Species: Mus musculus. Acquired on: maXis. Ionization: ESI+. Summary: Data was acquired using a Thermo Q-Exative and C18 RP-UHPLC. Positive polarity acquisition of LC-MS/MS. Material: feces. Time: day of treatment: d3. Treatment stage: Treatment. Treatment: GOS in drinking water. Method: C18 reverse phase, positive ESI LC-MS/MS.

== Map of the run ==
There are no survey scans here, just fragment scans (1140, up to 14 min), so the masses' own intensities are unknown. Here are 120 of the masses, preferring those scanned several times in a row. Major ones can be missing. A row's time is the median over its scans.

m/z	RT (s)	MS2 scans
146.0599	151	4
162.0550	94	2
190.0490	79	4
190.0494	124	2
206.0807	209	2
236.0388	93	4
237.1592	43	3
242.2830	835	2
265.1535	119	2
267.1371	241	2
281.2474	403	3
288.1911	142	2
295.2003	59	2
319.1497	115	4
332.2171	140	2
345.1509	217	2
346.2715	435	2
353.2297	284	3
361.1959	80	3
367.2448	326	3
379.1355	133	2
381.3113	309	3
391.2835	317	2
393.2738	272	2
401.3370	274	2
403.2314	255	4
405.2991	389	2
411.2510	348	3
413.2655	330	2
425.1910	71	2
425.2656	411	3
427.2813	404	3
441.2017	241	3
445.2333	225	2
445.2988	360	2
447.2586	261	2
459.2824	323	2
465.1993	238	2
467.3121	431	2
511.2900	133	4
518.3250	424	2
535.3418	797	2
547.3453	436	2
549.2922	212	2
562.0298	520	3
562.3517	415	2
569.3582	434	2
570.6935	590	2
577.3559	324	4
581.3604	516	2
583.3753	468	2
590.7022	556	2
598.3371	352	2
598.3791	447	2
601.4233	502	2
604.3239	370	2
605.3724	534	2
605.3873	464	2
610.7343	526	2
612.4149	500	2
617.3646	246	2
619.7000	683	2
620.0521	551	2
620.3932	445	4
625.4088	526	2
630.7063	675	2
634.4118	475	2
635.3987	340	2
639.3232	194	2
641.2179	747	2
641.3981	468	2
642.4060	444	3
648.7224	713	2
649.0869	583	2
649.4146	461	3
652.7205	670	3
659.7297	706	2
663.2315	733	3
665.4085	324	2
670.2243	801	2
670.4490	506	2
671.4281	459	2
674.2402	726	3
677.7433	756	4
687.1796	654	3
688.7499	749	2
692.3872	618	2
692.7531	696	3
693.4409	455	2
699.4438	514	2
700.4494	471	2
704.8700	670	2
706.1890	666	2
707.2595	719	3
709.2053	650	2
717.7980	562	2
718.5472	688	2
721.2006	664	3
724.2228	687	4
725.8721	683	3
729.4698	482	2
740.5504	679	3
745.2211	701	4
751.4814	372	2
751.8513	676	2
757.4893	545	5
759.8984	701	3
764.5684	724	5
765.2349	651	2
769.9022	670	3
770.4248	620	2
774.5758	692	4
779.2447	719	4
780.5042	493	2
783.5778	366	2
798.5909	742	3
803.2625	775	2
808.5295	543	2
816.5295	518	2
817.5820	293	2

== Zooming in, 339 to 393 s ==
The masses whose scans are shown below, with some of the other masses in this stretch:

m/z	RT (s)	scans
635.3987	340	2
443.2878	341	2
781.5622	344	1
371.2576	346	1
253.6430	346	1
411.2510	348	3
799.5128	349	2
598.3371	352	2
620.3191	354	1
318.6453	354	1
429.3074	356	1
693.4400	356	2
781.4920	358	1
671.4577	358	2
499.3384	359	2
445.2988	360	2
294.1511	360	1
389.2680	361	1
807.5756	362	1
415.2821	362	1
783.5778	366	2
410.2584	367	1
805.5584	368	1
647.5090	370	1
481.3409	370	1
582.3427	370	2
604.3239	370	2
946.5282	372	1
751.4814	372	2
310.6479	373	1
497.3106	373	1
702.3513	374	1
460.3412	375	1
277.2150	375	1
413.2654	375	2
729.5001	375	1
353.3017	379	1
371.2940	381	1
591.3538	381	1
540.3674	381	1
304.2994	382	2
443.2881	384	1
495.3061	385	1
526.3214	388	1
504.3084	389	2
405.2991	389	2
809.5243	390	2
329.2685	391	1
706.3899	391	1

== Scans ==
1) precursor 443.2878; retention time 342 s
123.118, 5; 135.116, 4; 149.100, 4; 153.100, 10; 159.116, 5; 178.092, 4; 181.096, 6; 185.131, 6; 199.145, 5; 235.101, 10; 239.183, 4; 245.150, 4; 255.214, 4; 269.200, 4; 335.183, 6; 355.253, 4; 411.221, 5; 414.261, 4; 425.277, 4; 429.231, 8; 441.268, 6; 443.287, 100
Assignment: Best ion formula, uncertain: C24H40N2NaO4+. A better scan would help confirm this. (p = 0.76).
Peaks: m/z 443.287 C24H40N2NaO4+ precursor; m/z 425.277 C24H38N2NaO3+ (loss of H2O); m/z 414.261 C23H37NNaO4+ (loss of CH3N); m/z 153.100 C6H14N2NaO+; m/z 135.116 C10H15+

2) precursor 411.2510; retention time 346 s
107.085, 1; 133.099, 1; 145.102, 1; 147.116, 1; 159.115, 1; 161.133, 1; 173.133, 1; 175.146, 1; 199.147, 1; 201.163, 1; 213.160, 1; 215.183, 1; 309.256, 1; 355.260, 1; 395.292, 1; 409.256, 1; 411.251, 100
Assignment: Best ion formula, uncertain: C24H36NaO4+. (p = 0.56).
Peaks: m/z 411.251 C24H36NaO4+ precursor; m/z 355.260 C22H36NaO2+ (loss of C2O2); m/z 173.133 C13H17+; m/z 161.133 C12H17+; m/z 147.116 C11H15+; m/z 145.102 C11H13+; m/z 107.085 C8H11+

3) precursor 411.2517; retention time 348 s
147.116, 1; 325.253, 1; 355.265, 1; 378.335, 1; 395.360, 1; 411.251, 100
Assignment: The ion is C24H36NaO4+. A better scan would help confirm this. (p = 0.95).
Peaks: m/z 411.251 C24H36NaO4+ precursor; m/z 325.253 C23H33O+ (loss of CH3NaO3); m/z 147.116 C11H15+
Structure candidates for C24H36O4 [M+Na]+, most likely first: Bolandiol dipropionate, CCC(=O)OC1C=C2CCC3C(CCC4(C)C(OC(=O)CC)CCC34)C2CC1, p=0.07; CC(=O)OC1CCC2C3CC=C4CC(C)(OC(C)=O)CCC4(C)C3CCC12C, p=0.04; 7alpha-hydroxy-3-oxochol-4-en-24-oate, CC(CCC(=O)O)C1CCC2C3C(O)CC4=CC(=O)CCC4(C)C3CCC12C, p=0.04; none of these, p=0.85

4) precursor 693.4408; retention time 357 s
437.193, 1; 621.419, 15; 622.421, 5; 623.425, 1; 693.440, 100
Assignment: Best ion formula, uncertain: C33H66NaO13+. Another ion of the same compound would help confirm this. (p = 0.76)

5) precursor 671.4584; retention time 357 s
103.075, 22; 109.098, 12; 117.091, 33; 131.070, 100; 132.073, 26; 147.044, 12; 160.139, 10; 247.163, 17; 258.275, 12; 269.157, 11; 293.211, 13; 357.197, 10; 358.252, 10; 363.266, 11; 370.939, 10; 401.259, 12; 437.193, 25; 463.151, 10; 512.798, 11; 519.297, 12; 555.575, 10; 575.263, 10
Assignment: Best ion formula, uncertain: C33H67O13+. A better scan would help confirm this. (p = 0.77).
Peaks: m/z 363.266 C26H35O+; m/z 293.211 C18H29O3+; m/z 147.044 C9H7O2+; m/z 131.070 C6H11O3+; m/z 117.091 C6H13O2+; m/z 103.075 C5H11O2+
Structure candidates for C33H66O13 [M+H]+, most likely first: CC(O)COC(C)COC(C)COC(C)COC(C)COC(C)COC(C)COC(C)COC(C)COC(C)COCCC(=O)O, p=0.29; none of these, p=0.71

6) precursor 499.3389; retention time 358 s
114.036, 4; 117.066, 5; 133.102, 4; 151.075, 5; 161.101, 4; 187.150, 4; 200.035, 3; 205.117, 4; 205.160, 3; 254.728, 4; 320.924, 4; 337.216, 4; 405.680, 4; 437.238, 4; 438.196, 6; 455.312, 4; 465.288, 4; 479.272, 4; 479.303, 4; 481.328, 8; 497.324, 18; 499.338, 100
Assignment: Best ion formula, uncertain: C29H48NaO5+. A better scan would help confirm this.

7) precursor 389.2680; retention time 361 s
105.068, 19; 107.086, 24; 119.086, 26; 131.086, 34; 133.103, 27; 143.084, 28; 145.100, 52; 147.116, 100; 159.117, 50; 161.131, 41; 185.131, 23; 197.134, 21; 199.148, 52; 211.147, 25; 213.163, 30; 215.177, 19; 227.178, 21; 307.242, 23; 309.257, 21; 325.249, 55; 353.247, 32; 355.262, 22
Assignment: Tentatively 3,12-Diketocholanic acid, CC(CCC(=O)O)C1CCC2C3CCC4CC(=O)CCC4(C)C3CC(=O)C12C (C24H36O4, [M+H]+). (p = 0.65).
Peaks: m/z 353.247 C24H33O2+ (loss of 2 H2O); m/z 309.257 C23H33+ (loss of CH4O4); m/z 307.242 C23H31+; m/z 227.178 C17H23+; m/z 213.163 C16H21+; m/z 211.147 C16H19+; m/z 199.148 C15H19+; m/z 197.134 C15H17+; m/z 161.131 C12H17+; m/z 159.117 C12H15+; m/z 147.116 C11H15+; m/z 145.100 C11H13+; m/z 143.084 C11H11+; m/z 131.086 C10H11+; m/z 119.086 C9H11+; m/z 107.086 C8H11+
Structure candidates for C24H36O4 [M+H]+, most likely first: 3,12-Diketocholanic acid, CC(CCC(=O)O)C1CCC2C3CCC4CC(=O)CCC4(C)C3CC(=O)C12C, p=0.65; 7,12-Dioxo-5beta-cholan-24-oic acid, CC(CCC(=O)O)C1CCC2C3C(=O)CC4CCCCC4(C)C3CC(=O)C12C, p=0.03; none of these, p=0.32

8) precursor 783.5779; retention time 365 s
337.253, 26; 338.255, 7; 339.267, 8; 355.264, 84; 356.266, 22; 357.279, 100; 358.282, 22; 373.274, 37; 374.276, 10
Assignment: [M+H]+ of C48H78O8; a weak lead is CC(CCC(=O)O)C1CCC2C3C(O)CC4CC(OC(=O)CCC(C)C5CCC6C7C(O)CC8CC(O)CCC8(C)C7CC(O)C56C)CCC4(C)C3CCC12C or something close to it. (p = 0.52).
Peaks: m/z 373.274 C24H37O3+; m/z 357.279 C24H37O2+; m/z 355.264 C24H35O2+; m/z 339.267 C24H35O+; m/z 337.253 C24H33O+
Structure candidates for C48H78O8 [M+H]+, most likely first: CC(CCC(=O)O)C1CCC2C3C(O)CC4CC(OC(=O)CCC(C)C5CCC6C7C(O)CC8CC(O)CCC8(C)C7CC(O)C56C)CCC4(C)C3CCC12C, p=0.38; CC(CCC(=O)OC1CCC2(C)C(C1)CC(O)C1C2CC(O)C2(C)C(C(C)CCC(=O)O)CCC12)C1CCC2C3CCC4CC(O)CCC4(C)C3CC(O)C12C, p=0.10; CC(CCC(=O)OC1CCC2(C)C(C1)CC(O)C1C2CC(O)C2(C)C(C(C)CCC(=O)O)CCC12)C1CCC2C3C(O)CC4CC(O)CCC4(C)C3CCC12C, p=0.07; none of these, p=0.45

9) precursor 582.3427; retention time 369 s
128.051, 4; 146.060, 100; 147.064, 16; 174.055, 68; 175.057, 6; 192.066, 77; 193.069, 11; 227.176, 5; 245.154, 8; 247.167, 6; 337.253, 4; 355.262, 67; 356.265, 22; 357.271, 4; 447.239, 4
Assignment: Ion C34H48NO7+, likely [M+H]+ of C34H47NO7; structure open. A better scan would help confirm this. (p = 0.91).
Peaks: m/z 447.239 C25H35O7+; m/z 355.262 C24H35O2+; m/z 337.253 C24H33O+; m/z 247.167 C16H23O2+; m/z 245.154 C16H21O2+; m/z 192.066 C10H10NO3+; m/z 174.055 C10H8NO2+; m/z 146.060 C9H8NO+
Structure candidates for C34H47NO7 [M+H]+, most likely first: CC(CCC(=O)O)C1CCC2C3C(O)CC4CC(OC(=O)CC5C(=O)Nc6ccccc65)CCC4(C)C3CC(O)C12C (in silico), p=0.15; none of these, p=0.85

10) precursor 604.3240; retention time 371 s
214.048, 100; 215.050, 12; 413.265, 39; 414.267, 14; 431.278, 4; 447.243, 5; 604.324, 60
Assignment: Comes out with scan 9, and together they fit one molecule, C34H47NO7, as [M+H]+ there and [M+Na]+ here. The ion is then C34H47NNaO7+.
Peaks: m/z 604.324 C34H47NNaO7+ precursor; m/z 214.048 C10H9NNaO3+
Structure candidates for C34H47NO7 [M+Na]+, most likely first: CC(CCC(=O)O)C1CCC2C3C(O)CC4CC(OC(=O)CC5C(=O)Nc6ccccc65)CCC4(C)C3CC(O)C12C (in silico), p=0.23; none of these, p=0.77

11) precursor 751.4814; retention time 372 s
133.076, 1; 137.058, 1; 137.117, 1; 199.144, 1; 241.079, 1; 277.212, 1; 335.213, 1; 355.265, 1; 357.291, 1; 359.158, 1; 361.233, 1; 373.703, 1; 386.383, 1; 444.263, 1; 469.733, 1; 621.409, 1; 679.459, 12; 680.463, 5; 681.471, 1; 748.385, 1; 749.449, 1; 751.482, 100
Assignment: Best ion formula, uncertain: C36H72NaO14+. Another ion of the same compound would help confirm this. (p = 0.78).
Peaks: m/z 751.482 C36H72NaO14+ precursor; m/z 355.265 C24H35O2+; m/z 277.212 C16H30NaO2+; m/z 137.058 C6H10NaO2+

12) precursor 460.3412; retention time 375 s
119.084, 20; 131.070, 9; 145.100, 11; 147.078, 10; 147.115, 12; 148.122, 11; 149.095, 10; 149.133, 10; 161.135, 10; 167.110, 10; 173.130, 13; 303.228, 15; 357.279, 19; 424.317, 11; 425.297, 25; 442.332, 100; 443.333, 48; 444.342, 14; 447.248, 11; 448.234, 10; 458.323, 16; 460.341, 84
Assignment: The ion is C28H46NO4+. A better scan would help confirm this.

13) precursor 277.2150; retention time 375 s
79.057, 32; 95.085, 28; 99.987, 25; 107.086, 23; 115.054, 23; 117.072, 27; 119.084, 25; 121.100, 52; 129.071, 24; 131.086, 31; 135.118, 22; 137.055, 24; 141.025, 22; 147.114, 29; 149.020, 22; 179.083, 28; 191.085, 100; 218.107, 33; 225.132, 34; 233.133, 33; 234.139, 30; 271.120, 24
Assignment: The ion is C18H29O2+. A better scan would help confirm this. Some main peaks are unassigned, so the spectrum may be mixed.

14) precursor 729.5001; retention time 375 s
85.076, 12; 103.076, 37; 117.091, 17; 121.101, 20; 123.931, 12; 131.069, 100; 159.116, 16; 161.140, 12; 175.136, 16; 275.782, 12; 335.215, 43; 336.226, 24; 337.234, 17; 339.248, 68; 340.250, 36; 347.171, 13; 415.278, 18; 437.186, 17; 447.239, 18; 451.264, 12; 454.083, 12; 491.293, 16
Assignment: Best ion formula, uncertain: C36H73O14+. A better scan would help confirm this. Some main peaks are unassigned, so the spectrum may be mixed.

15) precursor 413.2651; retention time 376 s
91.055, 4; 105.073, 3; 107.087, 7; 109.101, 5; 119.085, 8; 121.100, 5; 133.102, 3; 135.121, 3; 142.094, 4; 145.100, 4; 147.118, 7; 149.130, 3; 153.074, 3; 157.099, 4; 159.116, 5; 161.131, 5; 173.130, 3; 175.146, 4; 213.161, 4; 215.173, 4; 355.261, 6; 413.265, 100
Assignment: Ion C24H38NaO4+, likely [M+Na]+ of C24H38O4; structure open. (p = 0.74).
Peaks: m/z 413.265 C24H38NaO4+ precursor; m/z 159.116 C12H15+; m/z 147.118 C11H15+; m/z 133.102 C10H13+; m/z 121.100 C9H13+; m/z 119.085 C9H11+; m/z 109.101 C8H13+; m/z 91.055 C7H7+

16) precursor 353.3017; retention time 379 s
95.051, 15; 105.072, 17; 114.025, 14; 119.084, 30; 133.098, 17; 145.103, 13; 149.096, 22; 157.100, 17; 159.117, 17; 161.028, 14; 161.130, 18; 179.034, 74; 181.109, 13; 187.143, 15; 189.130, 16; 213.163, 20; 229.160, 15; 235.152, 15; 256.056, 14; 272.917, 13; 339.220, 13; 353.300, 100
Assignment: No formula scored well. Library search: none.

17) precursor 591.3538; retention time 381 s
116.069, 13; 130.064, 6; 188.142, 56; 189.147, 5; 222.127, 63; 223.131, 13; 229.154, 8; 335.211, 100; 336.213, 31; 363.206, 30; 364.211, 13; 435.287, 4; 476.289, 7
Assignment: Best ion formula, uncertain: C34H47N4O5+. (p = 0.63).
Peaks: m/z 476.289 C29H38N3O3+; m/z 363.206 C23H27N2O2+; m/z 335.211 C22H27N2O+; m/z 229.154 C11H21N2O3+; m/z 222.127 C16H16N+; m/z 188.142 C13H18N+; m/z 130.064 C9H8N+

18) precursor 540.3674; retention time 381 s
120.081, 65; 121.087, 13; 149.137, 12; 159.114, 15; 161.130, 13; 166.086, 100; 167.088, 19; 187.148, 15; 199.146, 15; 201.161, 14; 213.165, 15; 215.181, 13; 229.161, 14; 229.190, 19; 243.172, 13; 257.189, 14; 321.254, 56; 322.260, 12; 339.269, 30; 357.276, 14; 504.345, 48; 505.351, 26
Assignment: Likely Phe-DCA, CC(CCC(=O)NC(Cc1ccccc1)C(=O)O)C1CCC2C3CCC4CC(O)CCC4(C)C3CC(O)C12C (C33H49NO5, [M+H]+). (p = 0.70). Likely class: Steroids and steroid derivatives.
Peaks: m/z 504.345 C33H46NO3+ (loss of 2 H2O); m/z 357.276 C24H37O2+; m/z 339.269 C24H35O+; m/z 322.260 C16H36NO5+; m/z 257.189 C18H25O+; m/z 215.181 C16H23+; m/z 213.165 C16H21+; m/z 187.148 C14H19+; m/z 166.086 C9H12NO2+ from *NC(Cc1ccccc1)C(=O)O; m/z 120.081 C8H10N+ phenylalanine immonium
Structure candidates for C33H49NO5 [M+H]+, most likely first: Phe-DCA, CC(CCC(=O)NC(Cc1ccccc1)C(=O)O)C1CCC2C3CCC4CC(O)CCC4(C)C3CC(O)C12C, p=0.70; Phenylalanine conjugated chenodeoxycholic acid, CC(CCC(=O)NC(Cc1ccccc1)C(=O)O)C1CCC2C3C(O)CC4CC(O)CCC4(C)C3CCC12C, p=0.04; none of these, p=0.26

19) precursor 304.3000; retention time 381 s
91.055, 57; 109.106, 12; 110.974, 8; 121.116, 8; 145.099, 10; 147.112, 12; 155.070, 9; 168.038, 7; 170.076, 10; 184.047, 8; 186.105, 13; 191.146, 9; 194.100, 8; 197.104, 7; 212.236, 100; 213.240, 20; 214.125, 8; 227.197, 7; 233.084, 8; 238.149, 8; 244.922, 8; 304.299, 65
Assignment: [M]+ of C21H38N; a weak lead is Benzododecinium, CCCCCCCCCCCC[N+](C)(C)Cc1ccccc1 or something close to it. (p = 0.58).
Peaks: m/z 304.299 C21H38N+ precursor; m/z 212.236 C14H30N+ (loss of C7H8); m/z 91.055 C7H7+

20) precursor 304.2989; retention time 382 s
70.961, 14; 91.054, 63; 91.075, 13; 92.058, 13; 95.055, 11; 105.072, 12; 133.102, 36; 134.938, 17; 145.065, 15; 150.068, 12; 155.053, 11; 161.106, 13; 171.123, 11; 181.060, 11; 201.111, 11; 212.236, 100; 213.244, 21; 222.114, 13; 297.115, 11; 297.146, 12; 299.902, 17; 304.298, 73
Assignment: The ion is C21H38N+.

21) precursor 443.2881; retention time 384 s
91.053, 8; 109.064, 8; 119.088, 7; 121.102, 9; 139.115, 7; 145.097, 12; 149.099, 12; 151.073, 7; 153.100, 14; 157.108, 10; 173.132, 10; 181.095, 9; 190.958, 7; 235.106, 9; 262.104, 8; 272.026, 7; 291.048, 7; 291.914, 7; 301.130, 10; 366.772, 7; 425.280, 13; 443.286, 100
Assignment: Best ion formula, uncertain: C21H39N4O6+. This spectrum alone may not be enough to confirm it.

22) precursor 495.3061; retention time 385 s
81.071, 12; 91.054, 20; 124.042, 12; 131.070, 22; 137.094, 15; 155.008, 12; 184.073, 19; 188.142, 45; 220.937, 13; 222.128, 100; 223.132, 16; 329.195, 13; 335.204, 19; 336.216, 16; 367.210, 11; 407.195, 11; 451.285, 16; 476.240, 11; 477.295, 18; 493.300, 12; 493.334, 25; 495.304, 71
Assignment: Mass differences fit H2O to 477.295. Low-mass fragments fit 91.054 C7H7+, 81.071 C6H9+. Possible markers: 91.054 (benzyl or tropylium). No formula scored well. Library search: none.

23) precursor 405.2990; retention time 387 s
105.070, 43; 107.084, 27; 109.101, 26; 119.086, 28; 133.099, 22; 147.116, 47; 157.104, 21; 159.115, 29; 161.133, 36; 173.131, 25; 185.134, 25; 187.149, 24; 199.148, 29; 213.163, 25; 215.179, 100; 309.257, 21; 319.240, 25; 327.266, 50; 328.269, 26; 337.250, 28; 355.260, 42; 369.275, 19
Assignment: Tentatively methyl (3alpha)-3-hydroxy-12-oxocholan-24-oate, COC(=O)CCC(C)C1CCC2C3CCC4CC(O)CCC4(C)C3CC(=O)C12C (C25H40O4, [M+H]+). (p = 0.51).
Peaks: m/z 355.260 C24H35O2+; m/z 337.250 C24H33O+; m/z 327.266 C23H35O+ (loss of C2H6O3); m/z 319.240 C24H31+; m/z 309.257 C23H33+; m/z 215.179 C16H23+; m/z 213.163 C16H21+; m/z 199.148 C15H19+; m/z 187.149 C14H19+; m/z 161.133 C12H17+; m/z 147.116 C11H15+; m/z 119.086 C9H11+; m/z 109.101 C8H13+; m/z 105.070 C8H9+
Structure candidates for C25H40O4 [M+H]+, most likely first: methyl (3alpha)-3-hydroxy-12-oxocholan-24-oate, COC(=O)CCC(C)C1CCC2C3CCC4CC(O)CCC4(C)C3CC(=O)C12C, p=0.51; COC(=O)CCC(C)C1CCC2C3CCC4CCCCC4(C)C3C(O)C(=O)C12C, p=0.08; 7b-Hydroxy-3-oxo-5b-cholan-24-oate, COC(=O)CCC(C)C1CCC2C3C(O)CC4CC(=O)CCC4(C)C3CCC12C, p=0.07; COC1CCC2(C)C(CCC3C2CC(=O)C2(C)C(C(C)CCC(=O)O)CCC32)C1, p=0.05; none of these, p=0.29

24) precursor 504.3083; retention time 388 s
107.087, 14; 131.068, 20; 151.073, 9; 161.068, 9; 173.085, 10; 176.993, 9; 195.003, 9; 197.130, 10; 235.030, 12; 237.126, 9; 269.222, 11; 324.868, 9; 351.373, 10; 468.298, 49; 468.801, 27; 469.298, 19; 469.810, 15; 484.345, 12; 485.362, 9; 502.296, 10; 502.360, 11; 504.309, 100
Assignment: Low-mass fragments fit 107.087 C8H11+. No formula scored well. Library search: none.

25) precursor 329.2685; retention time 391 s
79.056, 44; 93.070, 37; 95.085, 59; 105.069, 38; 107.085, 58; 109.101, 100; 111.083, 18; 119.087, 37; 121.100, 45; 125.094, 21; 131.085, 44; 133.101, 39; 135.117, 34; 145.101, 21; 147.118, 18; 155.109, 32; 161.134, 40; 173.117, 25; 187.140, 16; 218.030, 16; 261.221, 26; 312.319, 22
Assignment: Ion C19H37O4+, likely [M+H]+ of C19H36O4; structure open. (p = 0.75).
Peaks: m/z 261.221 C18H29O+; m/z 173.117 C9H17O3+; m/z 147.118 C11H15+; m/z 145.101 C11H13+; m/z 135.117 C10H15+; m/z 133.101 C10H13+; m/z 131.085 C10H11+; m/z 121.100 C9H13+; m/z 109.101 C8H13+; m/z 107.085 C8H11+; m/z 105.069 C8H9+; m/z 95.085 C7H11+; m/z 93.070 C7H9+

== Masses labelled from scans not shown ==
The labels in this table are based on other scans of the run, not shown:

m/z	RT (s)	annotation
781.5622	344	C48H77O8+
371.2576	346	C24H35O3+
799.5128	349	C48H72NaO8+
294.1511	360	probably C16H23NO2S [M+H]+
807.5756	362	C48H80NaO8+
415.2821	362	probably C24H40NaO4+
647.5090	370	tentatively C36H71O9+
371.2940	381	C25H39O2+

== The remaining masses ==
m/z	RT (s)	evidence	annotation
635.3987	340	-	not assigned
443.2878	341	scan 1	tentatively C24H40N2NaO4+
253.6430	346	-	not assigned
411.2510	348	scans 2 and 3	tentatively C24H36NaO4+
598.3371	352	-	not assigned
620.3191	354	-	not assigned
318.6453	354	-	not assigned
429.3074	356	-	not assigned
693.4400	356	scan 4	tentatively C33H66NaO13+
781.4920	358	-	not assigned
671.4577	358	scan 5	tentatively C33H67O13+
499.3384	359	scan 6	tentatively C29H48NaO5+
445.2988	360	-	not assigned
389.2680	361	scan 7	tentatively 3,12-Diketocholanic acid, C24H36O4 [M+H]+
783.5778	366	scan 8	tentatively CC(CCC(=O)O)C1CCC2C3C(O)CC4CC(OC(=O)CCC(C)C5CCC6C7C(O)CC8CC(O)CCC8(C)C7CC(O)C56C)CCC4(C)C3CCC12C or an isomer, C48H78O8 [M+H]+
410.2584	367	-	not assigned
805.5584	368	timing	probably [M+Na]+ of the molecule that gives 783.5778 (C48H78O8)
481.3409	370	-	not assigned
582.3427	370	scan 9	probably C34H47NO7 [M+H]+
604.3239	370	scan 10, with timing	probably [M+Na]+ of the molecule that gives 582.3427 (C34H47NO7)
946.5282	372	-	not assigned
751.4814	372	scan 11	tentatively C36H72NaO14+
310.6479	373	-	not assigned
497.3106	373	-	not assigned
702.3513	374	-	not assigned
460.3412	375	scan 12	probably C28H46NO4+
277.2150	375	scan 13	probably C18H29O2+ (the spectrum may be mixed)
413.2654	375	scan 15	probably C24H38O4 [M+Na]+
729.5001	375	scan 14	tentatively C36H73O14+ (the spectrum may be mixed)
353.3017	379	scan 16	not assigned
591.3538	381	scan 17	tentatively C34H47N4O5+
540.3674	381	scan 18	likely Phe-DCA, C33H49NO5 [M+H]+
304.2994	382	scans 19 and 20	tentatively Benzododecinium or an isomer, C21H38N [M]+, usually a lab contaminant
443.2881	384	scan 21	tentatively C21H39N4O6+
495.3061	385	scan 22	not assigned
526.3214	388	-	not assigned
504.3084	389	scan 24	not assigned
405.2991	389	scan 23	tentatively methyl (3alpha)-3-hydroxy-12-oxocholan-24-oate, C25H40O4 [M+H]+
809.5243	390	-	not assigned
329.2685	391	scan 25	probably C19H36O4 [M+H]+
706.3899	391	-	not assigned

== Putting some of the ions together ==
- At 366 s, 2 masses probably come from one molecule, tentatively CC(CCC(=O)O)C1CCC2C3C(O)CC4CC(OC(=O)CCC(C)C5CCC6C7C(O)CC8CC(O)CCC8(C)C7CC(O)C56C)CCC4(C)C3CCC12C or an isomer (C48H78O8): 783.5778 [M+H]+ and 805.5584 [M+Na]+.
- At 370 s, 2 masses probably come from one molecule, C34H47NO7: 582.3427 [M+H]+ and 604.3239 [M+Na]+.